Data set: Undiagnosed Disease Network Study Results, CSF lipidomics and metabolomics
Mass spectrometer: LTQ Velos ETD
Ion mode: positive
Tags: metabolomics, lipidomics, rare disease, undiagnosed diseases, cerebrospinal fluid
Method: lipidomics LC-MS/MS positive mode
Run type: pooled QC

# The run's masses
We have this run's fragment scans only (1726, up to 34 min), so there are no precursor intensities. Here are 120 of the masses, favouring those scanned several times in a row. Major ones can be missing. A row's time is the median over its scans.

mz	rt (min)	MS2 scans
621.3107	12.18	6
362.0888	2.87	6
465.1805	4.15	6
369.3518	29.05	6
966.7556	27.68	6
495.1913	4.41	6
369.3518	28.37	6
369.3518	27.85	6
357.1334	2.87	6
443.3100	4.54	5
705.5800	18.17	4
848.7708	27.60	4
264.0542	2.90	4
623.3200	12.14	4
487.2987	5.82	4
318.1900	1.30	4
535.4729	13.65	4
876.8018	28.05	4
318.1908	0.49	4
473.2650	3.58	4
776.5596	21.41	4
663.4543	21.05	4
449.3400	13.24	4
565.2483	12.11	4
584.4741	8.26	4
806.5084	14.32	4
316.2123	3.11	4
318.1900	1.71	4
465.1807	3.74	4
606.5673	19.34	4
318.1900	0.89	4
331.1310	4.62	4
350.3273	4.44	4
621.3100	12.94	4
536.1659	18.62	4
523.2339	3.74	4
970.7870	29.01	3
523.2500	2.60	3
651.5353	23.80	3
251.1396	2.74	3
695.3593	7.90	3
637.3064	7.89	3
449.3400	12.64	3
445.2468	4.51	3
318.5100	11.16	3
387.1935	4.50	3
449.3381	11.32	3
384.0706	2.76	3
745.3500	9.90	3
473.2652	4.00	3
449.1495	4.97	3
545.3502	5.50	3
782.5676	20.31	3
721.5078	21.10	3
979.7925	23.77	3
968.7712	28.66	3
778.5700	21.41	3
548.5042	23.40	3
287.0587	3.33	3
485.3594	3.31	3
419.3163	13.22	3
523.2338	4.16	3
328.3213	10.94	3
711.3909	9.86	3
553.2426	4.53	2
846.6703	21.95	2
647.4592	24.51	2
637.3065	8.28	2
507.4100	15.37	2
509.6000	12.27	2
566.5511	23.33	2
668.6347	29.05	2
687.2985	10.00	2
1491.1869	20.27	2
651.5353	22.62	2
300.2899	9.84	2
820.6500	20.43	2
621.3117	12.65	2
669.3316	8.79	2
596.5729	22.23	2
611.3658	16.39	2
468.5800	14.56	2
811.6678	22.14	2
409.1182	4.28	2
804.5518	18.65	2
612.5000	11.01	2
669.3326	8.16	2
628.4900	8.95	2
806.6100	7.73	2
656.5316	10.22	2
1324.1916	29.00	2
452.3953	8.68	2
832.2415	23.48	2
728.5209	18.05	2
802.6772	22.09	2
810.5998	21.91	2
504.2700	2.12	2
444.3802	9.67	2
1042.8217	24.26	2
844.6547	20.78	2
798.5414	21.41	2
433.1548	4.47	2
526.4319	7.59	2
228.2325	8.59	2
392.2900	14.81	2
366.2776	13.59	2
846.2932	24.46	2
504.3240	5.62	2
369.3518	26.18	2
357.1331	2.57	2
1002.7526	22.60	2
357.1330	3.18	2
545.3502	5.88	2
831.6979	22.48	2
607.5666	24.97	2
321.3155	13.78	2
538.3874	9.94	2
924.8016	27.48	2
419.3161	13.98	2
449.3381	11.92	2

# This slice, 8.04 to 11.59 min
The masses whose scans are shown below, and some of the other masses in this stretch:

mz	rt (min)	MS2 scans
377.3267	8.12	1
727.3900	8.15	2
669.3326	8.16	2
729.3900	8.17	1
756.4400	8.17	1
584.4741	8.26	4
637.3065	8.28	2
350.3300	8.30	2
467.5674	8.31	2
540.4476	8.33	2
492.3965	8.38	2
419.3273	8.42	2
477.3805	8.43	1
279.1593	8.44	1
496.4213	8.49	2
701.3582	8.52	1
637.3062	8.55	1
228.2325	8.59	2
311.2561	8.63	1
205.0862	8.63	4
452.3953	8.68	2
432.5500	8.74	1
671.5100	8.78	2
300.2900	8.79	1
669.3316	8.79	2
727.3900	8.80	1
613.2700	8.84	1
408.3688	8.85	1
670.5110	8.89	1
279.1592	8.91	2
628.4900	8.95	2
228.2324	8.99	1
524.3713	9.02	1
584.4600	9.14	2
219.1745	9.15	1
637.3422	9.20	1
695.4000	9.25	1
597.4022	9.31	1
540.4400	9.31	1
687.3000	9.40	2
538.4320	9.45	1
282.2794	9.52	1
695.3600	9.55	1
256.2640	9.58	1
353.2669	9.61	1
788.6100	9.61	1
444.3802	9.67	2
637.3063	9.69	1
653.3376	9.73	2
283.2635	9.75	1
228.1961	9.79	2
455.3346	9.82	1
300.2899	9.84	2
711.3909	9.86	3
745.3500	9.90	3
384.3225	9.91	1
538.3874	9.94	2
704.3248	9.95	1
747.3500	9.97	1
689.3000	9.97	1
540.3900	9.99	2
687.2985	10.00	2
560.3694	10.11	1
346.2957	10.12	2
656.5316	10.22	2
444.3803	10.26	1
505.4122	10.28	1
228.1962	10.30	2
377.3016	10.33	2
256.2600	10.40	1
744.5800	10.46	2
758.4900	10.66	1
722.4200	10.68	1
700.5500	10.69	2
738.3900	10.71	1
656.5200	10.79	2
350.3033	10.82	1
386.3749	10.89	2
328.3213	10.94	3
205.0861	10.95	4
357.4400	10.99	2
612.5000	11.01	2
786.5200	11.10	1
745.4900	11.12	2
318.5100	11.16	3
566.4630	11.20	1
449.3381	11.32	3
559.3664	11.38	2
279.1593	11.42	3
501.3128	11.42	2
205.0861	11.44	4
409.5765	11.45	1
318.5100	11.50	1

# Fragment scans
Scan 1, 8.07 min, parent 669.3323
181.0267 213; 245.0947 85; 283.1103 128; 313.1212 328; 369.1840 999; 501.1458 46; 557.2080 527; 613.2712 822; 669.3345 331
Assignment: Mass differences fit C4H8 to 613.2712. Candidate ion formulas, none certain: C34H55O9P2+, score 0.18. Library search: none.

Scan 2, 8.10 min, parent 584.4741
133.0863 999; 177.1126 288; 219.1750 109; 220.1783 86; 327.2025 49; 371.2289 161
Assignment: Likely formula C30H62O9 ([M+NH4]+, ion C30H66NO9+). Estimated probability 0.83.
Possible structures for C30H62O9 [M+NH4]+ (probability): CCCCCCCCCCCCCCOCCOCCOCCOCCOCCOCCOCCOCCO (50%); other (50%)
Peaks: 371.2289 = C16H35O9+; 327.2025 = C14H31O8+; 219.1750 = C15H23O+; 177.1126 = C8H17O4+; 133.0863 = C6H13O3+

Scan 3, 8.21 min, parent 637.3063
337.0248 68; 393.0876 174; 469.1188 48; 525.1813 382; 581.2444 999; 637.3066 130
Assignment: Mass differences fit C4H8 to 581.2444. Candidate ion formulas, none certain: C29H49O15+, score 0.78. Top candidate: [M+H]+ of C29H48O15. Assuming C29H49O15+: peaks explained: 581.2444 C25H41O15+, 525.1813 C21H33O15+, 469.1188 C17H25O15+, 393.0876 C11H21O15+. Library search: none.

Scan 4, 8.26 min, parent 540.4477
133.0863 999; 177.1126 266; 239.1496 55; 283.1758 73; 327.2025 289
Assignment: Tentatively CCCCCCCCCCCCCCOCCOCCOCCOCCOCCOCCOCCO or a related isomer (C28H58O8, [M+NH4]+). Estimated probability 0.51.
Peaks: 327.2025 = C14H31O8+; 283.1758 = C12H27O7+; 239.1496 = C10H23O6+

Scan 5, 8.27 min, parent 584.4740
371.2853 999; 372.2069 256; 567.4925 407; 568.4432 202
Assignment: Ion formula probably C30H66NO9+. A better scan would help confirm this.

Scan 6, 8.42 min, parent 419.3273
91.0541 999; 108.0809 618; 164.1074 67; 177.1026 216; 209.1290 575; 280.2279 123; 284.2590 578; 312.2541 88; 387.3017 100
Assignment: Likely formula C25H42N2O3 ([M+H]+, ion C25H43N2O3+). Estimated probability 1.00.
Peaks: 387.3017 = C24H39N2O2+ (loss of CH4O); 312.2541 = C18H34NO3+; 284.2590 = C17H34NO2+; 280.2279 = C17H30NO2+; 209.1290 = C11H17N2O2+; 177.1026 = C10H13N2O+; 164.1074 = C10H14NO+; 108.0809 = C7H10N+; 91.0541 = C7H7+

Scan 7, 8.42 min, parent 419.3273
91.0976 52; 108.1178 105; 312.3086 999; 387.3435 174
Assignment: Ion formula probably C25H43N2O3+. Some main peaks are unassigned, so the spectrum may be mixed.

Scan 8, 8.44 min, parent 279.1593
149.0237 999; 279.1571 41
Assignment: Likely formula C16H22O4 ([M+H]+, ion C16H23O4+). Estimated probability 0.77. Class: Benzene and substituted derivatives.
Possible structures for C16H22O4 [M+H]+ (probability): Dibutyl phthalate, CCCCOC(=O)c1ccccc1C(=O)OCCCC (27%); Diisobutyl phthalate, CC(C)COC(=O)c1ccccc1C(=O)OCC(C)C (8%); Octyl hydrogen phthalate, CCCCCCCCOC(=O)c1ccccc1C(=O)O (7%); other (58%)
Peaks: 279.1571 = C16H23O4+ precursor; 149.0237 = C8H5O3+

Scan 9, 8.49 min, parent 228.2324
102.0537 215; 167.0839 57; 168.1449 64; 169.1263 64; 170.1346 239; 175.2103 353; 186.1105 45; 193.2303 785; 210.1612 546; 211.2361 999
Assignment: Ion formula probably C14H30NO+. A better scan would help confirm this.

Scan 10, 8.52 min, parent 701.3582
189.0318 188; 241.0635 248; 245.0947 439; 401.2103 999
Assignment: Ion formula probably C35H59O10P2+. Estimated probability 0.75.
Peaks: 401.2103 = C20H34O6P+; 245.0947 = C11H18O4P+; 241.0635 = C11H14O4P+; 189.0318 = C7H10O4P+

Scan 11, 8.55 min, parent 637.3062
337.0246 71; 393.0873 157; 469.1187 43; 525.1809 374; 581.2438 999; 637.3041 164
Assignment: Mass differences fit C4H8 to 581.2438. Candidate ion formulas, none certain: C29H49O15+, score 0.84. Top candidate: [M+H]+ of C29H48O15. Assuming C29H49O15+: assigned product ions: 581.2438 C25H41O15+, 525.1809 C21H33O15+, 469.1187 C17H25O15+, 393.0873 C11H21O15+. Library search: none.

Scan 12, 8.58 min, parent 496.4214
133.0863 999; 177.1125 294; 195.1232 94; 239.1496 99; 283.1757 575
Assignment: Likely formula C26H54O7 ([M+NH4]+, ion C26H58NO7+). Estimated probability 0.96. Class: Organooxygen compounds.
Possible structures for C26H54O7 [M+NH4]+ (probability): 3,6,9,12,15,18-Hexaoxadotriacontan-1-ol, CCCCCCCCCCCCCCOCCOCCOCCOCCOCCOCCO (43%); CCCCCCCCCCCCC(C)OCCOCCOCCOCCOCCOCCO (in silico) (7%); other (50%)
Peaks: 283.1757 = C12H27O7+; 239.1496 = C10H23O6+; 195.1232 = C8H19O5+

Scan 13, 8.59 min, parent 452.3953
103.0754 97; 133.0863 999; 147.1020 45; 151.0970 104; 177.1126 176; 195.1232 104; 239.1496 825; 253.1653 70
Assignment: Tentatively CCCCCCCCCCCCCCOCCOCCOCCOCCOCCO or a related isomer (C24H50O6, [M+NH4]+). Estimated probability 0.56. Class: Organooxygen compounds.
Peaks: 253.1653 = C11H25O6+; 239.1496 = C10H23O6+; 195.1232 = C8H19O5+; 151.0970 = C6H15O4+; 147.1020 = C7H15O3+; 103.0754 = C5H11O2+

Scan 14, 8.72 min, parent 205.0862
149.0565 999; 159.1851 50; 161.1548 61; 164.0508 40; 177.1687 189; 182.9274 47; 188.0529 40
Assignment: Ion formula probably C12H13O3+. A better scan would help confirm this. Some main peaks are unassigned, so the spectrum may be mixed.

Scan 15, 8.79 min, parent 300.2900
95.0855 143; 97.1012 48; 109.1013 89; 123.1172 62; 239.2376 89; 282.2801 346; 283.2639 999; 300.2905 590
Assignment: Likely Palmitoylethanolamide, CCCCCCCCCCCCCCCC(=O)NCCO or a close isomer (C18H37NO2, [M+H]+). Estimated probability 0.75. Class: Organonitrogen compounds.
Peaks: 300.2905 = C18H38NO2+ precursor; 283.2639 = C18H35O2+ (loss of NH3); 282.2801 = C18H36NO+ (loss of H2O); 239.2376 = C16H31O+ (loss of C2H7NO); 123.1172 = C9H15+; 109.1013 = C8H13+; 97.1012 = C7H13+; 95.0855 = C7H11+

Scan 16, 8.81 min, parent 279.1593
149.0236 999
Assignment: Likely formula C16H22O4 ([M+H]+, ion C16H23O4+). Estimated probability 0.77. Class: Benzene and substituted derivatives.
Possible structures for C16H22O4 [M+H]+ (probability): Dibutyl phthalate, CCCCOC(=O)c1ccccc1C(=O)OCCCC (27%); Diisobutyl phthalate, CC(C)COC(=O)c1ccccc1C(=O)OCC(C)C (6%); Octyl hydrogen phthalate, CCCCCCCCOC(=O)c1ccccc1C(=O)O (5%); other (62%)
Peaks: 149.0236 = C8H5O3+

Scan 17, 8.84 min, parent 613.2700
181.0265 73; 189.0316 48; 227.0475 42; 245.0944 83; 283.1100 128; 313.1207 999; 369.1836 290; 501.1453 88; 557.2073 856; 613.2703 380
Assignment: Mass differences fit C4H8 to 557.2073. Candidate ion formulas, none certain: C30H47O9P2+, score 0.25. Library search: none.

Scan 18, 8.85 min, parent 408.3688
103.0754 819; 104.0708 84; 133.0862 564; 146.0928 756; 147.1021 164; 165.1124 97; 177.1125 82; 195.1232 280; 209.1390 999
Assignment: By mass alone: 165.1124 C7H17O4+, 147.1021 C7H15O3+, 146.0928 C5H12N3O2+, 133.0862 C6H13O3+, 104.0708 C4H10NO2+, 103.0754 C5H11O2+. No formula scored well. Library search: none.

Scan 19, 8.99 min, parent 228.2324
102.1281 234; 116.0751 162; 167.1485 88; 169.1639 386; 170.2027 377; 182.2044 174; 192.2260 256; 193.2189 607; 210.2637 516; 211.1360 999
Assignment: Ion formula probably C14H30NO+. A better scan would help confirm this.

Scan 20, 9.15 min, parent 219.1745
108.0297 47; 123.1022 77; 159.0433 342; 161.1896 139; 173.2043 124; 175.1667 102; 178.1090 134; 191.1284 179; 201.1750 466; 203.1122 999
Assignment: Ion formula probably C15H23O+. A better scan would help confirm this. Some main peaks are unassigned, so the spectrum may be mixed.

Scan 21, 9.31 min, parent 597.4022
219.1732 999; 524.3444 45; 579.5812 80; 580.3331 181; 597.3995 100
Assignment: Tentatively Cn1c(=O)n(Cc2cc(C(C)(C)C)c(O)c(C(C)(C)C)c2)c(=O)n(Cc2cc(C(C)(C)C)c(O)c(C(C)(C)C)c2)c1=O (C34H49N3O5, [M+NH4]+). Another ion of the same compound would help confirm this. Estimated probability 0.61.
Peaks: 597.3995 = C34H53N4O5+ precursor; 219.1732 = C13H21N3+•

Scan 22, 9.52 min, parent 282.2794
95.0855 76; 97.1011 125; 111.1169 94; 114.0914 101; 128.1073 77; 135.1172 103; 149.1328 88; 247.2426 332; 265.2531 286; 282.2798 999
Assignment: Tentatively the lipid FA 18:1 amide (C18H35NO, [M+H]+). Estimated probability 0.61.
Peaks: 282.2798 = C18H36NO+ precursor; 265.2531 = C18H33O+ (loss of NH3); 247.2426 = C18H31+ (loss of H2O + NH3); 149.1328 = C11H17+; 135.1172 = C10H15+; 128.1073 = C7H14NO+; 114.0914 = C6H12NO+; 111.1169 = C8H15+; 97.1011 = C7H13+; 95.0855 = C7H11+

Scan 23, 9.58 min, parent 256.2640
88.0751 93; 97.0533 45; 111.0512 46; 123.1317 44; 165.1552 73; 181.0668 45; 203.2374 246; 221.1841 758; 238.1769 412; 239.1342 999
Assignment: Ion formula probably C16H34NO+. A better scan would help confirm this.

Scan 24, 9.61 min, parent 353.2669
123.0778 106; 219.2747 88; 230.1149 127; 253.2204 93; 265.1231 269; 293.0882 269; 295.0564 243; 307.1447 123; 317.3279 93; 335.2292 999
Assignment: Ion formula probably C19H38NaO4+. Another ion of the same compound would help confirm this.

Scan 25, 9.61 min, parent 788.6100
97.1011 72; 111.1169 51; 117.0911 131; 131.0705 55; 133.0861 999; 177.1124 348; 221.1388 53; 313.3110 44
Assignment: Tentatively CCCCCCCCCCCCCCCCOCCOCCOCCOCCOCCOCCOCCOCCOCCOCCOCCOCCO or a related isomer (C40H82O13, [M+NH4]+). Estimated probability 0.58. Class: Organooxygen compounds.
Peaks: 313.3110 = C20H41O2+; 221.1388 = C10H21O5+; 177.1124 = C8H17O4+; 133.0861 = C6H13O3+; 131.0705 = C6H11O3+; 117.0911 = C6H13O2+; 111.1169 = C8H15+; 97.1011 = C7H13+

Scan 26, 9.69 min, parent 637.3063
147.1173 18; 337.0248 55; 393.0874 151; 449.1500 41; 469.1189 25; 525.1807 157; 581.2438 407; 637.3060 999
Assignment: Mass differences fit C4H8 to 581.2438. Candidate ion formulas, none certain: C28H46N4NaO11+, score 0.34. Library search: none.

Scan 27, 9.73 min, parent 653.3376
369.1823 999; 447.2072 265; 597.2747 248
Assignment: Mass differences fit C4H8 to 597.2747. Candidate ion formulas, none certain: C43H45N2O4+, score 0.25. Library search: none.

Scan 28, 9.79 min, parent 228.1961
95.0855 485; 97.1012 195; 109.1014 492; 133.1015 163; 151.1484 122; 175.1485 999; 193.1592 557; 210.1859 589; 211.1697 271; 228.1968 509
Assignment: Composition C13H26NO2+; not identified further. Estimated probability 1.00. Class: Fatty Acyls.
Peaks: 228.1968 = C13H26NO2+ precursor; 211.1697 = C13H23O2+ (loss of NH3); 210.1859 = C13H24NO+ (loss of H2O); 193.1592 = C13H21O+ (loss of H2O + NH3); 175.1485 = C13H19+ (loss of 2 H2O + NH3); 151.1484 = C11H19+ (loss of C2H7NO2); 133.1015 = C10H13+; 109.1014 = C8H13+; 97.1012 = C7H13+; 95.0855 = C7H11+

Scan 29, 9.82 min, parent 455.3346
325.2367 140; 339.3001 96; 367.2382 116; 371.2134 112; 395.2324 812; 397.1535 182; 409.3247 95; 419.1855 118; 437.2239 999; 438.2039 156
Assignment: Composition C24H48NaO6+; not identified further. Another ion of the same compound would help confirm this.

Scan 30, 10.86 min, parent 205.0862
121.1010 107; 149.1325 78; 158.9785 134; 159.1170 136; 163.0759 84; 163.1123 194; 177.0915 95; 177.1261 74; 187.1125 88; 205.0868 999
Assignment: Ion formula probably C12H13O3+. A better scan would help confirm this.

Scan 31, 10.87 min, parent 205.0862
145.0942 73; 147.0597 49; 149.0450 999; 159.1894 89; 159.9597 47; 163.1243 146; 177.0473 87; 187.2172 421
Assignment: Ion formula probably C12H13O3+. A better scan would help confirm this. Some main peaks are unassigned, so the spectrum may be mixed.

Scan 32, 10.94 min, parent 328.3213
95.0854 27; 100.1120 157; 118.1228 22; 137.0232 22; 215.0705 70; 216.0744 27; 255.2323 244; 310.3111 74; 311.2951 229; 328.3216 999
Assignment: Ion formula probably C20H42NO2+. A better scan would help confirm this. Estimated probability 0.78.
Peaks: 328.3216 = C20H42NO2+ precursor; 311.2951 = C20H39O2+ (loss of NH3); 310.3111 = C20H40NO+ (loss of H2O); 255.2323 = C16H31O2+ (loss of C4H11N); 95.0854 = C7H11+

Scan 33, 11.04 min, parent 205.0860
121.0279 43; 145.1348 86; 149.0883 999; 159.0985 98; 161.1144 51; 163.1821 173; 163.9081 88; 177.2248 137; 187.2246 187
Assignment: Ion formula probably C12H13O3+. A better scan would help confirm this. Some main peaks are unassigned, so the spectrum may be mixed.

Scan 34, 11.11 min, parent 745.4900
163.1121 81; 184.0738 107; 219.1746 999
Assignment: Likely formula C44H61N3O6 ([M+NH4]+, ion C44H65N4O6+). Another ion of the same compound would help confirm this. Estimated probability 0.75.
Peaks: 219.1746 = C15H23O+; 163.1121 = C11H15O+

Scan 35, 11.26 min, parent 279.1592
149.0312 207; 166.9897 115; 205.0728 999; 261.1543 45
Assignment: Composition C16H23O4+; not identified further. A better scan would help confirm this. Some main peaks are unassigned, so the spectrum may be mixed.

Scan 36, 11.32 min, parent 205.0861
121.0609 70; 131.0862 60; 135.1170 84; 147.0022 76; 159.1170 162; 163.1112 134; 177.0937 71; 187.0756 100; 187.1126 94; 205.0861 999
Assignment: Ion formula probably C12H13O3+. A better scan would help confirm this.

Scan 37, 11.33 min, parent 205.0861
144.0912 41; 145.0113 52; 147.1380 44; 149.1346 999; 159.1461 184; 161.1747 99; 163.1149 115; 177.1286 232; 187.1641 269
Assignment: Ion formula probably C12H13O3+. A better scan would help confirm this. Some main peaks are unassigned, so the spectrum may be mixed.

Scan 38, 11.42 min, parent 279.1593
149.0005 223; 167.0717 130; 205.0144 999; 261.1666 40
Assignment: Ion formula probably C16H23O4+. A better scan would help confirm this. Some main peaks are unassigned, so the spectrum may be mixed.

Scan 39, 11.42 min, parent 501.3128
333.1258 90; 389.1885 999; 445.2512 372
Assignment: Likely formula C30H45O4P ([M+H]+, ion C30H46O4P+). Estimated probability 0.78.
Possible structures for C30H45O4P [M+H]+ (probability): CC1c2cc(C(C)(C)C)cc(C(C)(C)C)c2OP(=O)(O)Oc2c1cc(C(C)(C)C)cc2C(C)(C)C (22%); Cc1c(C(C)(C)C)cc(C(C)(C)C)c2c1-c1c(C)c(C(C)(C)C)cc(C(C)(C)C)c1OP(=O)(O)O2 (6%); CC(C)(C)c1cc2c(c(C(C)(C)C)c1)OP(=O)(O)Oc1c(cc(C(C)(C)C)cc1C(C)(C)C)CC2 (4%); other (68%)
Peaks: 445.2512 = C26H38O4P+ (loss of C4H8); 389.1885 = C22H30O4P+; 333.1258 = C18H22O4P+

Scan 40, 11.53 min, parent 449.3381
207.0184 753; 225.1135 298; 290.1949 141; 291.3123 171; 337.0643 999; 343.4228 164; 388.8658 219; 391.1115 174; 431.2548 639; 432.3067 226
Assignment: Ion formula probably C26H45N2O4+. A better scan would help confirm this. Some main peaks are unassigned, so the spectrum may be mixed.

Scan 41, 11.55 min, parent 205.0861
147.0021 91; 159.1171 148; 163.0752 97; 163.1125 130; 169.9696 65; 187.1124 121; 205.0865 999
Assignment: Ion formula probably C12H13O3+. A better scan would help confirm this.

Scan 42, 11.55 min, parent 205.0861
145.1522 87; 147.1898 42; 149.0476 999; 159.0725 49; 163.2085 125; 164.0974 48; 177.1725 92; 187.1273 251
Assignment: Ion formula probably C12H13O3+. A better scan would help confirm this. Some main peaks are unassigned, so the spectrum may be mixed.

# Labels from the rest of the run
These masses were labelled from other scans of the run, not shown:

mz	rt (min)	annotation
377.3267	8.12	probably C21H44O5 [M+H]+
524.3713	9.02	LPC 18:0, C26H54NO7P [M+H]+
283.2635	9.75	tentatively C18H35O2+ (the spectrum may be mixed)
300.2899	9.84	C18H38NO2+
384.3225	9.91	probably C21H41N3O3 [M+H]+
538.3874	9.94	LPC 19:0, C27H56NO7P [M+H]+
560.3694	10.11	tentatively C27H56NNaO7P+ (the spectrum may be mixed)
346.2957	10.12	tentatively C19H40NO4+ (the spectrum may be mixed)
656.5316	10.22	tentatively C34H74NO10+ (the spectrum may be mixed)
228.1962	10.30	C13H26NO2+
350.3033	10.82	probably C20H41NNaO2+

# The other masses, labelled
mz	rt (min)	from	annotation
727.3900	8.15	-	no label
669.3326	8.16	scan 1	no label
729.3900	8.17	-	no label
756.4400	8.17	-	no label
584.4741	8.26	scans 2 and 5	probably C30H62O9 [M+NH4]+, in a PEG-type series, so probably a contaminant
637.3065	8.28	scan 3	no label
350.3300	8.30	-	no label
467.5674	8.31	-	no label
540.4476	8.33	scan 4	tentatively CCCCCCCCCCCCCCOCCOCCOCCOCCOCCOCCOCCO or an isomer, C28H58O8 [M+NH4]+, usually a lab contaminant
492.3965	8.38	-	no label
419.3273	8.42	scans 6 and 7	probably C25H42N2O3 [M+H]+
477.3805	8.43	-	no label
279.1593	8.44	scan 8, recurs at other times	probably C16H22O4 [M+H]+ (perhaps background, or a peak's tail)
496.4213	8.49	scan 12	probably C26H54O7 [M+NH4]+, in a PEG-type series, so probably a contaminant
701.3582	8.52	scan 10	tentatively C35H59O10P2+
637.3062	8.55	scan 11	no label
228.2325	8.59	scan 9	tentatively C14H30NO+
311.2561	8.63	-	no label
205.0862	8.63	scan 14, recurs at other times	tentatively C12H13O3+ (the spectrum may be mixed) (perhaps background, or a peak's tail)
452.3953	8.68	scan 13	tentatively CCCCCCCCCCCCCCOCCOCCOCCOCCOCCO or an isomer, C24H50O6 [M+NH4]+, usually a lab contaminant
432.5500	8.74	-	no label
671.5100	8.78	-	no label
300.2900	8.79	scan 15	likely Palmitoylethanolamide or an isomer, C18H37NO2 [M+H]+
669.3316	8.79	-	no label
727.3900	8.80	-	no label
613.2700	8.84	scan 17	no label
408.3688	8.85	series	likely an ethoxylated polymer, one of a series 44.026 Da apart in neutral mass
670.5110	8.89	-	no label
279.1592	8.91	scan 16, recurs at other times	probably C16H22O4 [M+H]+ (perhaps background, or a peak's tail)
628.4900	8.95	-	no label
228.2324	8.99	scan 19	tentatively C14H30NO+
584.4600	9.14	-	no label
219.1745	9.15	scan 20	tentatively C15H23O+ (the spectrum may be mixed)
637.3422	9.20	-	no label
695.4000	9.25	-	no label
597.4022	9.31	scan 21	tentatively Cn1c(=O)n(Cc2cc(C(C)(C)C)c(O)c(C(C)(C)C)c2)c(=O)n(Cc2cc(C(C)(C)C)c(O)c(C(C)(C)C)c2)c1=O, C34H49N3O5 [M+NH4]+, usually a lab contaminant
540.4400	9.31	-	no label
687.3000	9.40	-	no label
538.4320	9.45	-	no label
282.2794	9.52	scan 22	tentatively FA 18:1 amide, C18H35NO [M+H]+, usually a lab contaminant
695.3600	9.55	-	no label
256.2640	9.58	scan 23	tentatively C16H34NO+
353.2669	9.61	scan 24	tentatively C19H38NaO4+
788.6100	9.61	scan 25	tentatively CCCCCCCCCCCCCCCCOCCOCCOCCOCCOCCOCCOCCOCCOCCOCCOCCOCCO or an isomer, C40H82O13 [M+NH4]+, usually a lab contaminant
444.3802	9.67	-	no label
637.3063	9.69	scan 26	no label
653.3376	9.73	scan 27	no label
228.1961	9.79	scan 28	C13H26NO2+
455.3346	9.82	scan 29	probably C24H48NaO6+
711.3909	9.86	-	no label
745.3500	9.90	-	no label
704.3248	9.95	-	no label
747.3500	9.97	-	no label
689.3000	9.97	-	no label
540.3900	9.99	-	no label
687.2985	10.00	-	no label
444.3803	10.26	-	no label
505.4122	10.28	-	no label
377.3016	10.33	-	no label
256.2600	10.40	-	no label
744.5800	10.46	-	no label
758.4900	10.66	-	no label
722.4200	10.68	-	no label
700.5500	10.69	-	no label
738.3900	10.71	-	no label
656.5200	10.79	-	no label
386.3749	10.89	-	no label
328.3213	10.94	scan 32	tentatively C20H42NO2+
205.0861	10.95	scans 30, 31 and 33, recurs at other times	tentatively C12H13O3+ (perhaps background, or a peak's tail)
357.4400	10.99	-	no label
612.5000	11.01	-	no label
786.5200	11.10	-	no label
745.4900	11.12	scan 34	probably C44H61N3O6 [M+NH4]+
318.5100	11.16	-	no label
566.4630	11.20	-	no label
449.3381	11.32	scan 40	tentatively C26H45N2O4+ (the spectrum may be mixed)
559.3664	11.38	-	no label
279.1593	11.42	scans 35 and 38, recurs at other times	probably C16H23O4+ (the spectrum may be mixed) (perhaps background, or a peak's tail)
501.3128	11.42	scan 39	probably C30H45O4P [M+H]+
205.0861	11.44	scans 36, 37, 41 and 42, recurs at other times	tentatively C12H13O3+ (perhaps background, or a peak's tail)
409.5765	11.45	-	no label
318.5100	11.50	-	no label